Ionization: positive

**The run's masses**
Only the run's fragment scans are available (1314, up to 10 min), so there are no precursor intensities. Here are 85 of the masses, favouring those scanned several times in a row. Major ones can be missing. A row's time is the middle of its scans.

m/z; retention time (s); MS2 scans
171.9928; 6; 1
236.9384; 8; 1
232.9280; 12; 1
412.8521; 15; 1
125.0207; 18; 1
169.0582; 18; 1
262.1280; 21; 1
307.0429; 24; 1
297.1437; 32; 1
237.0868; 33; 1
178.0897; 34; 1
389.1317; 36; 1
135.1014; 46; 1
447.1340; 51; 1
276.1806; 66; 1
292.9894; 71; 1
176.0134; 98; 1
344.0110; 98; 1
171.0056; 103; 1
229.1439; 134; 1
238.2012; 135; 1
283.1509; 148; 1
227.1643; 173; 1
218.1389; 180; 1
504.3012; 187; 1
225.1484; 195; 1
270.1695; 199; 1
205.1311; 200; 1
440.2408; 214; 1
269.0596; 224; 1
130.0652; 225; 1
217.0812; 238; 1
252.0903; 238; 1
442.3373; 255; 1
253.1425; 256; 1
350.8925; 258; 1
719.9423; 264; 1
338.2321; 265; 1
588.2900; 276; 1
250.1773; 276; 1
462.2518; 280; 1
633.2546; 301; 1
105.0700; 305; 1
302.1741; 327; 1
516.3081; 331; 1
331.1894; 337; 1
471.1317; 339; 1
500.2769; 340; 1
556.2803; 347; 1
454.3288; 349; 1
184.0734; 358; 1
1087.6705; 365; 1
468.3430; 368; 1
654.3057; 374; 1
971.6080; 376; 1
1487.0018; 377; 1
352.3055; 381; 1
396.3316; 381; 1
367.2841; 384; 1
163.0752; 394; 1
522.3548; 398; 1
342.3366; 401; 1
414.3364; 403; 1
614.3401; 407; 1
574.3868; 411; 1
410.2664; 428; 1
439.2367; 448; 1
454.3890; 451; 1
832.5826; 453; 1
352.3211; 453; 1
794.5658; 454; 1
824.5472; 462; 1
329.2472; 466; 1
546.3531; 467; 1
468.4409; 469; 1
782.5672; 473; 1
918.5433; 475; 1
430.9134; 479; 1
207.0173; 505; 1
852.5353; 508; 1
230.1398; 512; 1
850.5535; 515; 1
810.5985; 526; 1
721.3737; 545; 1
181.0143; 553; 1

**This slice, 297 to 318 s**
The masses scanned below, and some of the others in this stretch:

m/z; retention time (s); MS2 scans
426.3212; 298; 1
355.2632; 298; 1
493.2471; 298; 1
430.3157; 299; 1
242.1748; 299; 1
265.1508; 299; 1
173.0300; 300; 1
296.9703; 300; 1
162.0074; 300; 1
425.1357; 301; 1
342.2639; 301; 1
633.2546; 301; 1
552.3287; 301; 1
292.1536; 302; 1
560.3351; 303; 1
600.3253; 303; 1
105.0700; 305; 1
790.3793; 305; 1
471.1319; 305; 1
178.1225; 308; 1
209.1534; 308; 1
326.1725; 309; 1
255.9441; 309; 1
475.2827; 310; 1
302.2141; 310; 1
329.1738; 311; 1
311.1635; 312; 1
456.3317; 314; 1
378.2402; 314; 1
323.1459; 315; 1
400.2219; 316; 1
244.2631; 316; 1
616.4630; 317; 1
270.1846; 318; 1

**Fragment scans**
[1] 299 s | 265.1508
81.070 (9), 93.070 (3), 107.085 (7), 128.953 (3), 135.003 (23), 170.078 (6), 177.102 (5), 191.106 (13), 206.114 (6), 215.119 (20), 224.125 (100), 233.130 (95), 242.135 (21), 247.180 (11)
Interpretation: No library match. No formula scored well. By mass alone: 107.085 C8H11+, 81.070 C6H9+.

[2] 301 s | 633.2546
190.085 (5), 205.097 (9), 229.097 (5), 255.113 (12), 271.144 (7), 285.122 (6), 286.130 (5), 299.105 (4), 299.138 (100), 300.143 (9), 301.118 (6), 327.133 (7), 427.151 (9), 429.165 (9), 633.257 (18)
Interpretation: Best ion formula, uncertain: C33H37N4O9+.
Assigned peaks:
  m/z 190.085 C11H12NO2+
  m/z 205.097 C11H13N2O2+
  m/z 229.097 C13H13N2O2+
  m/z 255.113 C15H15N2O2+
  m/z 271.144 C16H19N2O2+
  m/z 285.122 C16H17N2O3+
  m/z 299.138 C17H19N2O3+
  m/z 301.118 C16H17N2O4+
  m/z 327.133 C18H19N2O4+
  m/z 427.151 C22H23N2O7+
  m/z 429.165 C22H25N2O7+
  m/z 633.257 precursor

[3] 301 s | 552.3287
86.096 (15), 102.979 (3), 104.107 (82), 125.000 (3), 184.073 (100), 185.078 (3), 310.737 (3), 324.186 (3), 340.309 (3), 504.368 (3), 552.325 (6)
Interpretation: Tentatively the lipid LPC 18:2;O2 (C26H50NO9P, [M+H]+).
Assigned peaks:
  m/z 86.096 C5H12N+
  m/z 104.107 C5H14NO+
  m/z 184.073 C5H15NO4P+
  m/z 552.325 precursor

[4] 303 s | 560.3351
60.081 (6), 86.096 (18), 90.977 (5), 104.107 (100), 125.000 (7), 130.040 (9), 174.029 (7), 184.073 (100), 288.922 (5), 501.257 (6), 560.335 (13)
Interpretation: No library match. No formula scored well. By mass alone: 130.040 C7H4N3+, 104.107 C5H14NO+, 86.096 C5H12N+, 60.081 C3H10N+.

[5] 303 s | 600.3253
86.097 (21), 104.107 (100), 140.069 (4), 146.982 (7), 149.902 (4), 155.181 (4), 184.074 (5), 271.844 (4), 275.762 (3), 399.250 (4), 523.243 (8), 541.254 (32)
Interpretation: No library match. No formula scored well. Neutral losses: C3H9N to 541.254. By mass alone: 104.107 C5H14NO+, 86.097 C5H12N+.

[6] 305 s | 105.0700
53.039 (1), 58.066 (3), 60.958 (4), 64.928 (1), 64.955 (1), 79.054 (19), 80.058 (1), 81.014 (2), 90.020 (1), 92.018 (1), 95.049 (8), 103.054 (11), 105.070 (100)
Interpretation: Composition C8H9+; not identified further. This scan alone may not settle the call.

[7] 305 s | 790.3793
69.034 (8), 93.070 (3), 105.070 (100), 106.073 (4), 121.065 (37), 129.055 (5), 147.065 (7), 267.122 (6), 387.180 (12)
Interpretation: Best ion formula, uncertain: C44H56NO12+. This ion alone may not settle the call.
Assigned peaks:
  m/z 69.034 C4H5O+
  m/z 105.070 C8H9+
  m/z 121.065 C8H9O+
  m/z 129.055 C6H9O3+
  m/z 147.065 C6H11O4+
  m/z 267.122 C14H19O5+
  m/z 387.180 C22H27O6+

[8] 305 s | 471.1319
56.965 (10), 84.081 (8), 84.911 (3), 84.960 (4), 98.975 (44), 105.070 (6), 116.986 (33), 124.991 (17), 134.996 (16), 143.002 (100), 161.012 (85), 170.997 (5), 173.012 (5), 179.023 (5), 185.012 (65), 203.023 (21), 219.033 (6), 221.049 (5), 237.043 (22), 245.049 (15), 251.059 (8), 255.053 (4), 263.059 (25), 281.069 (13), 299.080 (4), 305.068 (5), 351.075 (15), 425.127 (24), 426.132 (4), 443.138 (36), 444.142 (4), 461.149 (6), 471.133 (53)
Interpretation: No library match. Tentative formulas, best first: C21H29O8P2+, score 0.23. Neutral losses: CO to 443.138, CH2O2 to 425.127. By mass alone: 105.070 C8H9+, 84.081 C5H10N+.

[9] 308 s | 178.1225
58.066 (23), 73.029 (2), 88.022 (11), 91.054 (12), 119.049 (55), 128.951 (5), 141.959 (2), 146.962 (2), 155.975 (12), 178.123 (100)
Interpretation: Composition C11H16NO+; not identified further. This scan alone may not settle the call.
Assigned peaks:
  m/z 58.066 C3H8N+
  m/z 91.054 C7H7+
  m/z 119.049 C8H7O+
  m/z 178.123 precursor
Structure candidates for C11H16NO [M]+, most likely first:
  (2-formylphenyl)methyl-trimethylazanium, C[N+](C)(C)Cc1ccccc1C=O 0.25
  trimethyl(phenacyl)azanium, C[N+](C)(C)CC(=O)c1ccccc1 0.15
  (3-formylphenyl)methyl-trimethylazanium, C[N+](C)(C)Cc1cccc(C=O)c1 0.09
  (4-formylphenyl)methyl-trimethylazanium, C[N+](C)(C)Cc1ccc(C=O)cc1 0.06
  something else 0.45

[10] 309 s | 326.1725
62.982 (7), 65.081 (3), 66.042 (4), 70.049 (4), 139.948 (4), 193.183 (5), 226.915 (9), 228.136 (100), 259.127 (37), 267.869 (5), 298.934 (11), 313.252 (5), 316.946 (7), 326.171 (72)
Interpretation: C18H25NNaO3+; most likely C18H25NO3 as [M+Na]+. No structure assigned. This ion alone may not settle the call.
Assigned peaks:
  m/z 228.136 C13H19NNaO+
  m/z 326.171 precursor

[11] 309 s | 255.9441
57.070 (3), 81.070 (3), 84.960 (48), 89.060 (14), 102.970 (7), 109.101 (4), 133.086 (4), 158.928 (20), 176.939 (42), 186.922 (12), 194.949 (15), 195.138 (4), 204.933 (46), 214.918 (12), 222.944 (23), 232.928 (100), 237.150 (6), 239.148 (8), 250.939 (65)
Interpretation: Likely inorganic or metal-containing ion.

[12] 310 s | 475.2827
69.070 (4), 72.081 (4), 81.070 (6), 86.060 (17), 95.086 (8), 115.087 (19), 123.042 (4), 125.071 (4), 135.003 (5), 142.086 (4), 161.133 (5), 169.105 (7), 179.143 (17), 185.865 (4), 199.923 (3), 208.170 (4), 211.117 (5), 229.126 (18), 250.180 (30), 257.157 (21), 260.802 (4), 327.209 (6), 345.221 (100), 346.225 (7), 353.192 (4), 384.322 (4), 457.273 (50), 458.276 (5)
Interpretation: C23H43N2O6S+; most likely C23H42N2O6S as [M+H]+. No structure assigned.
Assigned peaks:
  m/z 72.081 C4H10N+
  m/z 81.070 C6H9+
  m/z 86.060 C4H8NO+
  m/z 95.086 C7H11+
  m/z 115.087 C5H11N2O+
  m/z 125.071 C6H9N2O+
  m/z 135.003 C2H3N2O5+
  m/z 161.133 C12H17+
  m/z 169.105 C10H17S+
  m/z 179.143 C12H19O+
  m/z 208.170 C13H22NO+
  m/z 229.126 C12H21O2S+
  m/z 250.180 C15H24NO2+
  m/z 257.157 C14H25O2S+
  m/z 327.209 C17H31N2O2S+
  m/z 345.221 C17H33N2O3S+
  m/z 457.273 C23H41N2O5S+

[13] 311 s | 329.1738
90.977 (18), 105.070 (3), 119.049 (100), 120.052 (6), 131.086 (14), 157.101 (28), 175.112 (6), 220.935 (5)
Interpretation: Best ion formula, uncertain: C20H25O4+.
Assigned peaks:
  m/z 119.049 C8H7O+
  m/z 131.086 C10H11+
  m/z 157.101 C12H13+
  m/z 175.112 C12H15O+

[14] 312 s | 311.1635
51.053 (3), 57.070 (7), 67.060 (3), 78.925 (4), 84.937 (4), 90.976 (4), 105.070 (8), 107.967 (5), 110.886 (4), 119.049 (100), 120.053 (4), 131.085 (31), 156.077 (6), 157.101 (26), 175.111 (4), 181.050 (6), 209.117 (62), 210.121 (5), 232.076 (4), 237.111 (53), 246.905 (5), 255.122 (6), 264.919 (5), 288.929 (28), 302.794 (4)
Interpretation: Best ion formula, uncertain: C20H23O3+.
Assigned peaks:
  m/z 57.070 C4H9+
  m/z 105.070 C8H9+
  m/z 119.049 C8H7O+
  m/z 131.085 C10H11+
  m/z 157.101 C12H13+
  m/z 175.111 C12H15O+
  m/z 209.117 C12H17O3+

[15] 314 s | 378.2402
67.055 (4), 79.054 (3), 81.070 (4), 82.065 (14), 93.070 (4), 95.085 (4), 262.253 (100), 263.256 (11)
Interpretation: Composition C18H37NO5P+; not identified further.

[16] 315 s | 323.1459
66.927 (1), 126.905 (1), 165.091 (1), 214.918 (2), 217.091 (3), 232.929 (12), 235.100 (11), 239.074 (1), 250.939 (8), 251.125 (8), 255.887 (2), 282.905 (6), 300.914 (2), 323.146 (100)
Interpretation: Best ion formula, uncertain: C15H24NaO6+. This ion alone may not settle the call.

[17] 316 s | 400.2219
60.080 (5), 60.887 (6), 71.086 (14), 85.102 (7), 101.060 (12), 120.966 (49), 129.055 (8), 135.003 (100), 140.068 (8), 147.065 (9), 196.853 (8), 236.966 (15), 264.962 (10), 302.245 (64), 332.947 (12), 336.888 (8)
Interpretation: Composition C18H36NNaO5P+; not identified further. This ion alone may not settle the call. Much of the strong signal is not assigned to this ion.

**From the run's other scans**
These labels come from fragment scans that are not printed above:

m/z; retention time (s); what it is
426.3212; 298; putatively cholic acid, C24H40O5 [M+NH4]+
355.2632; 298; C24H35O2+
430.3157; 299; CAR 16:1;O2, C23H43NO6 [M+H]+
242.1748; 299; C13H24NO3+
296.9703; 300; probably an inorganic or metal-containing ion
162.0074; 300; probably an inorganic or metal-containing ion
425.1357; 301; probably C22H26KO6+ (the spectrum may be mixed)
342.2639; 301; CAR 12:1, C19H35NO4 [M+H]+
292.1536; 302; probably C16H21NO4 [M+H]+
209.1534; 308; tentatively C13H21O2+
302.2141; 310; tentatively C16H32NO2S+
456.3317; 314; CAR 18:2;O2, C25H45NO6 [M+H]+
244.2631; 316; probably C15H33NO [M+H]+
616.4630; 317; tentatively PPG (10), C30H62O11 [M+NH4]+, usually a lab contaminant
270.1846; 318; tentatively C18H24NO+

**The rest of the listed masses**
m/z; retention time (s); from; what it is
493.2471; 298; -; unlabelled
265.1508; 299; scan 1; unlabelled
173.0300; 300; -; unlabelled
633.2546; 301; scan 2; tentatively C33H37N4O9+
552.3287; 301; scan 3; tentatively LPC 18:2;O2, C26H50NO9P [M+H]+
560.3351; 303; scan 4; unlabelled
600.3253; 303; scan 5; unlabelled
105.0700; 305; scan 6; probably C8H9+
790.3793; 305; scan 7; tentatively C44H56NO12+
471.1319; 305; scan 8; unlabelled
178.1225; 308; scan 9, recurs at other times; probably C11H16NO+ (perhaps background, or a peak's tail)
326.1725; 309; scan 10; probably C18H25NO3 [M+Na]+
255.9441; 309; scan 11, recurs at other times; probably an inorganic or metal-containing ion (perhaps background, or a peak's tail)
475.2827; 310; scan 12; probably C23H42N2O6S [M+H]+
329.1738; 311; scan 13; tentatively C20H25O4+
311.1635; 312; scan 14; tentatively C20H23O3+
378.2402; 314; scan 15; probably C18H37NO5P+
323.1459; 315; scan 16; tentatively C15H24NaO6+
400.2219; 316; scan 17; probably C18H36NNaO5P+ (the spectrum may be mixed)